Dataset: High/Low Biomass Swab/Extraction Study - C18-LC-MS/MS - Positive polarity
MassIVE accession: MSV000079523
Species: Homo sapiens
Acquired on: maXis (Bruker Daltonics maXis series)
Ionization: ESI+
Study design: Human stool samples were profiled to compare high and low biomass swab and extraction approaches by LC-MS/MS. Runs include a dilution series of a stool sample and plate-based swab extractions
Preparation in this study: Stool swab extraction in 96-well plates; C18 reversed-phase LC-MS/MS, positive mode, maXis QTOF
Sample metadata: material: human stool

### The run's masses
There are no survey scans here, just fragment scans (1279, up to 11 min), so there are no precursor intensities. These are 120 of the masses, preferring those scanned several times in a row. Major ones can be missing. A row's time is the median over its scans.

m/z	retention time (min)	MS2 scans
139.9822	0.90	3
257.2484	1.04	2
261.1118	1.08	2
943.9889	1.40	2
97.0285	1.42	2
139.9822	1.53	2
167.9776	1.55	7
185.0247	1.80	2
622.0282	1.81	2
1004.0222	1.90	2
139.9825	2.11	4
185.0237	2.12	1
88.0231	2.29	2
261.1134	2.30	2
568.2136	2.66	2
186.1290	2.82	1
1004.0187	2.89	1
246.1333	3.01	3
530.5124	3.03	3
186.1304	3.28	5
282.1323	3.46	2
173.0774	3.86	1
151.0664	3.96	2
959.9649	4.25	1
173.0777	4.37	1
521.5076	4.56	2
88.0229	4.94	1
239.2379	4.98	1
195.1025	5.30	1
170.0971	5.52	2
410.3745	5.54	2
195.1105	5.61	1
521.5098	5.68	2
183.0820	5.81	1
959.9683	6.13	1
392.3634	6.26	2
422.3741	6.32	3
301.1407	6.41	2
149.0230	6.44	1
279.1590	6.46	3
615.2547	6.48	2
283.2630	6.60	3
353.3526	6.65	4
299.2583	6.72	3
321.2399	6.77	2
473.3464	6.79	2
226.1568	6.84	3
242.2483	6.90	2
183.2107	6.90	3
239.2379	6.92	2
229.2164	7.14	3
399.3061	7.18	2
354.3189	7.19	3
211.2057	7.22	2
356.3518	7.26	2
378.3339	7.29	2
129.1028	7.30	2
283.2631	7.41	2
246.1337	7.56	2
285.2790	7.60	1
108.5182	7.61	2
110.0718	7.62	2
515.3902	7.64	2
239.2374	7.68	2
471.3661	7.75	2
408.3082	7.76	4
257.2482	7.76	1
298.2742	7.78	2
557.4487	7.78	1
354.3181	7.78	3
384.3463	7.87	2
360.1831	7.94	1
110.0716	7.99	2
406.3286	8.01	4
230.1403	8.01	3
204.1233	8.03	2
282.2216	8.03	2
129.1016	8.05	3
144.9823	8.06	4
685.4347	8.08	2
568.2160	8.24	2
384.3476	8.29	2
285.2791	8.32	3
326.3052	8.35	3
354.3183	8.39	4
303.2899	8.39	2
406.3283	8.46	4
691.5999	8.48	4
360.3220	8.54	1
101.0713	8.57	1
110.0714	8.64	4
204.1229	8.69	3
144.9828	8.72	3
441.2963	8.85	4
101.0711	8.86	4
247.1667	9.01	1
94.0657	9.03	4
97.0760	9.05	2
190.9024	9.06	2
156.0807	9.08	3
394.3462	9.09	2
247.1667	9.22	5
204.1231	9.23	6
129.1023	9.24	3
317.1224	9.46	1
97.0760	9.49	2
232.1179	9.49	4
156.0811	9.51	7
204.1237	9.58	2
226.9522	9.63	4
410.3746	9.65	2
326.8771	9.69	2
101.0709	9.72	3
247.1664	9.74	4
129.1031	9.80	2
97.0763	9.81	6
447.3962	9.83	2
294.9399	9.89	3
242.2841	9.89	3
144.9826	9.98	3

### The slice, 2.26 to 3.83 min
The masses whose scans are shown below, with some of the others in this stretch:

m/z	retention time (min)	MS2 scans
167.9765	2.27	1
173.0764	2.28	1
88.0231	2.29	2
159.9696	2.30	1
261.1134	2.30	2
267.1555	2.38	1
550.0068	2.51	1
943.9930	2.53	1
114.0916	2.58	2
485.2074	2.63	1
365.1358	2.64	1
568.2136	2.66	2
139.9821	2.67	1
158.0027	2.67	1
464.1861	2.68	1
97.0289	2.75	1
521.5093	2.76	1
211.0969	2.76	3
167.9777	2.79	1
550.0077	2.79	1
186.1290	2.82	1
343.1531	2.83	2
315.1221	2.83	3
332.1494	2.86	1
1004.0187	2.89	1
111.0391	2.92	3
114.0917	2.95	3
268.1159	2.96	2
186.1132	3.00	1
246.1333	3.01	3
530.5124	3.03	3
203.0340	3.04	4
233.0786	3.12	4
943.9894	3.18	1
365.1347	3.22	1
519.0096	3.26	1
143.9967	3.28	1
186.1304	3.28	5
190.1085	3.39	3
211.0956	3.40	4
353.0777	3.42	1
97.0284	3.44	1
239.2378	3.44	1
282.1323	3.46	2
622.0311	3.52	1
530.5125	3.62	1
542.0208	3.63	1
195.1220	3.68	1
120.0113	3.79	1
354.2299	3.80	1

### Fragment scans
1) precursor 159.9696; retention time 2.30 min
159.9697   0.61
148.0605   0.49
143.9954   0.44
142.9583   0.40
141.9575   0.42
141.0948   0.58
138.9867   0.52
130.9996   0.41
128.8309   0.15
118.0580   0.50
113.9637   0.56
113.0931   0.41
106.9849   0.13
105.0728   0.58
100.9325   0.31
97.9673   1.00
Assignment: Best ion formula, uncertain: C4H2NO4S+. This spectrum alone may not be enough to confirm it. Much of the strong signal is not assigned to this ion.

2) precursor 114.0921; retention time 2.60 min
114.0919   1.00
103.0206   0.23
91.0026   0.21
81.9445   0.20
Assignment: The ion is C6H12NO+. This scan alone may not settle the call.

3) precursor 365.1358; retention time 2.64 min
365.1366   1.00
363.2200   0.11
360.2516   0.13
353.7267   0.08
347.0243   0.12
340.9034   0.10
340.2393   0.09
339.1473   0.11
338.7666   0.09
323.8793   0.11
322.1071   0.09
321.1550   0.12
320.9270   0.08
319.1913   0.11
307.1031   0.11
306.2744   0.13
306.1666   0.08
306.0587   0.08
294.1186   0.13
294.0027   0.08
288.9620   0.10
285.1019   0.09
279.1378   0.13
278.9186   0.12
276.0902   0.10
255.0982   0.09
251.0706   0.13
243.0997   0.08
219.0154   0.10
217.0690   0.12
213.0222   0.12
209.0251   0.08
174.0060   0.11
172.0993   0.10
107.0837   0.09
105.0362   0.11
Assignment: Best ion formula, uncertain: C20H22NaO5+. This ion alone may not settle the call. Much of the strong signal is not assigned to this ion.

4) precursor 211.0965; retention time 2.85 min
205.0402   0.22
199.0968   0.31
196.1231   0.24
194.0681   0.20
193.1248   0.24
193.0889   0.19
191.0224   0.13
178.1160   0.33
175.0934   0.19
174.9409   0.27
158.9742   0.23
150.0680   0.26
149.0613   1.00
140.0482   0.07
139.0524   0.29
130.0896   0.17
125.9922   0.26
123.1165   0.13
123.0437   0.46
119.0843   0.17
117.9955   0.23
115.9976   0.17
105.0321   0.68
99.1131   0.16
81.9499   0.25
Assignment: Likely formula C11H14O4 ([M+H]+, ion C11H15O4+).

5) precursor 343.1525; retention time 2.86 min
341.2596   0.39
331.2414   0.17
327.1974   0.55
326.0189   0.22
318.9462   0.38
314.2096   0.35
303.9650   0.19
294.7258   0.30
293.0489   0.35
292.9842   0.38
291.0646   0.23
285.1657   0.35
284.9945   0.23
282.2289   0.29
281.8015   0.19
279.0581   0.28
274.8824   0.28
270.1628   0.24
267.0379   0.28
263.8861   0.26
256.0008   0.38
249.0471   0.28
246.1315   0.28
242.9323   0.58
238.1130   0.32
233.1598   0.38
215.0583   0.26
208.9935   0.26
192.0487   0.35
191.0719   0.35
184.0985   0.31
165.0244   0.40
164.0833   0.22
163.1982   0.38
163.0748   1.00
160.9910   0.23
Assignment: Best ion formula, uncertain: C20H23O5+. This scan alone may not settle the call. Much of the strong signal is not assigned to this ion.

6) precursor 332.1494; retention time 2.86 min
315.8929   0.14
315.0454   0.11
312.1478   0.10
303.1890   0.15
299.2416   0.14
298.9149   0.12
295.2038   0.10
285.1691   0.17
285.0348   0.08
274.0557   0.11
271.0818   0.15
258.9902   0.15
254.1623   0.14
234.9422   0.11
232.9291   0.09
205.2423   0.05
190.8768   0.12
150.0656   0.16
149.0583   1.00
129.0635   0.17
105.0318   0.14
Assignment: Best ion formula, uncertain: C18H22NO5+. This scan alone may not settle the call. Much of the strong signal is not assigned to this ion.

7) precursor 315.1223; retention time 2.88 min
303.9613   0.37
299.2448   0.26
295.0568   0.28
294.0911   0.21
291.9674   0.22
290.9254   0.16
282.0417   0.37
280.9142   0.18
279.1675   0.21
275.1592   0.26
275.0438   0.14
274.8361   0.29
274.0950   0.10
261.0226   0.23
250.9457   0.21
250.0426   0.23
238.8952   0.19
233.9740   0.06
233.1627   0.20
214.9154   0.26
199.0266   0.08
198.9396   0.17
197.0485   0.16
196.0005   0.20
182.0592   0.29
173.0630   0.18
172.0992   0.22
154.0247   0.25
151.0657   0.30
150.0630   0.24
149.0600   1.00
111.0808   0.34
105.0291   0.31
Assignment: Best ion formula, uncertain: C18H19O5+. This scan alone may not settle the call. Much of the strong signal is not assigned to this ion.

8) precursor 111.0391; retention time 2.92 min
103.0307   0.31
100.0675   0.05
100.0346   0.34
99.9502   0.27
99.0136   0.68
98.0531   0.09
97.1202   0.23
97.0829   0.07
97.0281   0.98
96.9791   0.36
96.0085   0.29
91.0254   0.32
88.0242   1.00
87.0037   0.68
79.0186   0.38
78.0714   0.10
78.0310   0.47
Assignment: Unknown.

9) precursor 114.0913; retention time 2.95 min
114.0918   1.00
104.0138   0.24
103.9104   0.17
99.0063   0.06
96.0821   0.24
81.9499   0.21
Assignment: Likely formula C6H11NO ([M+H]+, ion C6H12NO+).

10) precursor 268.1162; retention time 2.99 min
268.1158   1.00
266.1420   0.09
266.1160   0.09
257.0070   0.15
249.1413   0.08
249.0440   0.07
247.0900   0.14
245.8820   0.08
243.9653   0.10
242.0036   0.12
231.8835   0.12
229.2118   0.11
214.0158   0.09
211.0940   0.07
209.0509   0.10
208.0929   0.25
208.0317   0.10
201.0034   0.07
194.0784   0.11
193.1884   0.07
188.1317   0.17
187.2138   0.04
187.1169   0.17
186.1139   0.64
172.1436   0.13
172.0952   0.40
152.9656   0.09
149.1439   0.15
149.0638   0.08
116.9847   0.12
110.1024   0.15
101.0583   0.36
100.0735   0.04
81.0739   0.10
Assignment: Best ion formula, uncertain: C11H19NNaO5+. This ion alone may not settle the call.

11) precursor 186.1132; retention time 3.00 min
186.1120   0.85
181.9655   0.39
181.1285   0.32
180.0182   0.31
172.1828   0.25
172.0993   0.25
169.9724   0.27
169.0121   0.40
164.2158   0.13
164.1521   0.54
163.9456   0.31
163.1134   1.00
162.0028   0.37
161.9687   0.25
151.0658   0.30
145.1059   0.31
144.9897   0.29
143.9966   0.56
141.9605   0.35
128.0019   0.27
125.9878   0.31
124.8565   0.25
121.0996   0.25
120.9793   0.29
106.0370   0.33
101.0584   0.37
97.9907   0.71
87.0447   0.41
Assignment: Best ion formula, uncertain: C9H16NO3+. May be an in-source fragment. Much of the strong signal is not assigned to this ion.

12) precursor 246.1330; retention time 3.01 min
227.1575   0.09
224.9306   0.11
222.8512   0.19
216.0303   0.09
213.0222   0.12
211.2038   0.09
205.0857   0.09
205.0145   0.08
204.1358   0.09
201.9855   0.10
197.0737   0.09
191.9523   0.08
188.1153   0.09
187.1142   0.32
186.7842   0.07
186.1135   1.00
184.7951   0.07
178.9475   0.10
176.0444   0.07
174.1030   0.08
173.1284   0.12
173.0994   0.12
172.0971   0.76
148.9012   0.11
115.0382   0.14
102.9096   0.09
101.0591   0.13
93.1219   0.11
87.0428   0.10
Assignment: Likely formula C11H19NO5 ([M+H]+, ion C11H20NO5+). This scan alone may not settle the call.
Peak assignments:
- 186.1135 C9H16NO3+ loss of C2H4O2
- 172.0971 C8H14NO3+ loss of C3H6O2
- 115.0382 C5H7O3+
- 101.0591 C5H9O2+
- 87.0428 C4H7O2+

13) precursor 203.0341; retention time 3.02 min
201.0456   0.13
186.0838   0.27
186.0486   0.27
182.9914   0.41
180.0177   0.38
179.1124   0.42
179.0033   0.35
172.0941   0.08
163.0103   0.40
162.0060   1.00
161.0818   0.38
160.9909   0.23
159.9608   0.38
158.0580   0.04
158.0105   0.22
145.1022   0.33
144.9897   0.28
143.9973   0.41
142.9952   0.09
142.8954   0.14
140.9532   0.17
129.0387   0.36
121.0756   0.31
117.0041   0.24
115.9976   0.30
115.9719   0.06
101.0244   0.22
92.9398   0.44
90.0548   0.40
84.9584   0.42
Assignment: Not annotated.

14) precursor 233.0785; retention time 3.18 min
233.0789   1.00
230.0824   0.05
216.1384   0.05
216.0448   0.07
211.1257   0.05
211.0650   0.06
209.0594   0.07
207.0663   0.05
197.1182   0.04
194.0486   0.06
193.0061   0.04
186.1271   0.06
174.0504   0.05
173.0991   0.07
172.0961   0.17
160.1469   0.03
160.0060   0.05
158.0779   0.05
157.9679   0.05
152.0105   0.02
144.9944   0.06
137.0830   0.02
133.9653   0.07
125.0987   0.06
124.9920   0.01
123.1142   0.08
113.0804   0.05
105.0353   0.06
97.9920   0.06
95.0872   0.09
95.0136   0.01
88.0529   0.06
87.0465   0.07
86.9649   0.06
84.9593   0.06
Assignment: The ion is C11H14NaO4+. This ion alone may not settle the call.

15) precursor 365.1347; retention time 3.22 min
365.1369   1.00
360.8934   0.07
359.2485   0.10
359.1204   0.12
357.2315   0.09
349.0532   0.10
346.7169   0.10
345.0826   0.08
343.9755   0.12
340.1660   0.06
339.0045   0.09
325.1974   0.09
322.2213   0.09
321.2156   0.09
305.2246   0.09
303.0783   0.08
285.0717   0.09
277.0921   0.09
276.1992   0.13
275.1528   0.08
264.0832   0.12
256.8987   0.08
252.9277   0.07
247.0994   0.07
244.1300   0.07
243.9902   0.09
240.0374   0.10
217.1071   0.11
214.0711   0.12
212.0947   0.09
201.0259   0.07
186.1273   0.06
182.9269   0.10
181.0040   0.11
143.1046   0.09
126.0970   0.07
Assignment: The ion is C20H22NaO5+. This ion alone may not settle the call.

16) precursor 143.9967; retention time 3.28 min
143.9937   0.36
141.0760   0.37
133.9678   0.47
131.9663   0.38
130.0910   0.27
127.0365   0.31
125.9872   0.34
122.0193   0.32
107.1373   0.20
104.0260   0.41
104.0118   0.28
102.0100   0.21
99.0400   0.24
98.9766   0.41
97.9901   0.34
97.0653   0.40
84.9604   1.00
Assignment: Reads as inorganic or metal-containing ion. This scan alone may not settle the call.

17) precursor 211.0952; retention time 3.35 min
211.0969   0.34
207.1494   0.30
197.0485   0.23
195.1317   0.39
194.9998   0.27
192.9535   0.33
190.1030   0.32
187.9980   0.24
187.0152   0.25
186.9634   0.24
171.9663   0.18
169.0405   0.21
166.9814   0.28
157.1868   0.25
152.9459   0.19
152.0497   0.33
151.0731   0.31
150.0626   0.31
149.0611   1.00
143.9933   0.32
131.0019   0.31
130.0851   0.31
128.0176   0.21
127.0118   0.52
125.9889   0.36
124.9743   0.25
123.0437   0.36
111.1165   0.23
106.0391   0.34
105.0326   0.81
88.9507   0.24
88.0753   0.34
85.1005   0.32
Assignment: The ion is C11H15O4+. This scan alone may not settle the call. Much of the strong signal is not assigned to this ion.

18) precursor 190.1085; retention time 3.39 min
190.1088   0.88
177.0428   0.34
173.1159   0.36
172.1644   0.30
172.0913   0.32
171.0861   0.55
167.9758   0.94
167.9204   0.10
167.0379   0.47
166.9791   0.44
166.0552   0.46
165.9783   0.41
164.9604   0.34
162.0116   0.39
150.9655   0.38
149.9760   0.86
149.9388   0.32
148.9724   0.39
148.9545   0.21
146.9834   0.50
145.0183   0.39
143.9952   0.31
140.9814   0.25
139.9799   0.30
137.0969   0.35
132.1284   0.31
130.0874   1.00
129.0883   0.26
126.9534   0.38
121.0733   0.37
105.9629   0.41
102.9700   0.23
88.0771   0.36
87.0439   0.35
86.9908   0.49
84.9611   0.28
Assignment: Best ion formula, uncertain: C8H16NO4+. This scan alone may not settle the call. Much of the strong signal is not assigned to this ion.

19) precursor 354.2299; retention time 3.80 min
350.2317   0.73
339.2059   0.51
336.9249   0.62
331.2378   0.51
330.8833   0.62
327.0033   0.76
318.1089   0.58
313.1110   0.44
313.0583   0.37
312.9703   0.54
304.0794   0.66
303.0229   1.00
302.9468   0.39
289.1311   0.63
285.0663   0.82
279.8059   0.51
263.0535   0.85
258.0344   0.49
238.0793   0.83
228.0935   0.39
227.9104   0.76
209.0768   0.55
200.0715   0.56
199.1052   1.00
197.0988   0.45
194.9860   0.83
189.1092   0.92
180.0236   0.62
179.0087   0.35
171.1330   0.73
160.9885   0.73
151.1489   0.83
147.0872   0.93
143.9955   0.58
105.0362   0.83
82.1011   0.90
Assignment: Neutral losses: C8H13NO5 to 151.1489. Small ions: 151.1489 C11H19+.

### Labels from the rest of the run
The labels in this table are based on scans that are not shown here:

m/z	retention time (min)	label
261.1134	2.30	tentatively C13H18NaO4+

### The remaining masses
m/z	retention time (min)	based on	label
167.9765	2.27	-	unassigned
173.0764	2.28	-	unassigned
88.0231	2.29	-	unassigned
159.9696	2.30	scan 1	tentatively C4H2NO4S+ (the spectrum may be mixed)
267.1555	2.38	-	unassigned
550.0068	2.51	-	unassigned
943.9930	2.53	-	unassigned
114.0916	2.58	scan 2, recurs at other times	probably C6H12NO+ (perhaps background, or a peak's tail)
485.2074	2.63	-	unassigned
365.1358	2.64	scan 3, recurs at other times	tentatively C20H22NaO5+ (the spectrum may be mixed) (perhaps background, or a peak's tail)
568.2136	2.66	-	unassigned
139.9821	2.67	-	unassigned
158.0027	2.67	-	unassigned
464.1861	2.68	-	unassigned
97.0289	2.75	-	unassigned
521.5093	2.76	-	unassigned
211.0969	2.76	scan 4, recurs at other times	probably C11H14O4 [M+H]+ (perhaps background, or a peak's tail)
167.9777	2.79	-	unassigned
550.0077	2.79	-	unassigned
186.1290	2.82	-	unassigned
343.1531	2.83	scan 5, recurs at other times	tentatively C20H23O5+ (the spectrum may be mixed) (perhaps background, or a peak's tail)
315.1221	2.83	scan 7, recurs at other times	tentatively C18H19O5+ (the spectrum may be mixed) (perhaps background, or a peak's tail)
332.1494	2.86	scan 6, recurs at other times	tentatively C18H22NO5+ (the spectrum may be mixed) (perhaps background, or a peak's tail)
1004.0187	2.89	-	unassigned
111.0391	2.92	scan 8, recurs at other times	unassigned (perhaps background, or a peak's tail)
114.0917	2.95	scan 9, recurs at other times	probably C6H11NO [M+H]+ (perhaps background, or a peak's tail)
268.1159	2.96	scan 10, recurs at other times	tentatively C11H19NNaO5+ (perhaps background, or a peak's tail)
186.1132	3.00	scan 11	tentatively C9H16NO3+ (the spectrum may be mixed)
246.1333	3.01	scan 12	probably C11H19NO5 [M+H]+
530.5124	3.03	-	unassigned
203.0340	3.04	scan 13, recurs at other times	unassigned (perhaps background, or a peak's tail)
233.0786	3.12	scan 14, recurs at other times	probably C11H14NaO4+ (perhaps background, or a peak's tail)
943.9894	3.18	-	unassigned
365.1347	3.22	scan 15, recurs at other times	probably C20H22NaO5+ (perhaps background, or a peak's tail)
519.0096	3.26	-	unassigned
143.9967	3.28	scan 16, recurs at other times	probably an inorganic or metal-containing ion (perhaps background, or a peak's tail)
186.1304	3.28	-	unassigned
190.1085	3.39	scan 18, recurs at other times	tentatively C8H16NO4+ (the spectrum may be mixed) (perhaps background, or a peak's tail)
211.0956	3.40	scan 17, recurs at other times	probably C11H15O4+ (the spectrum may be mixed) (perhaps background, or a peak's tail)
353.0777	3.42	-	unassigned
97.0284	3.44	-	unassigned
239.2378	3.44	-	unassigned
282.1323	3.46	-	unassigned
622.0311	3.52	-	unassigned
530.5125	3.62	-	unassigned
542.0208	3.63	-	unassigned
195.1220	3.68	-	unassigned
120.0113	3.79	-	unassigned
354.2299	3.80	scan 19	unassigned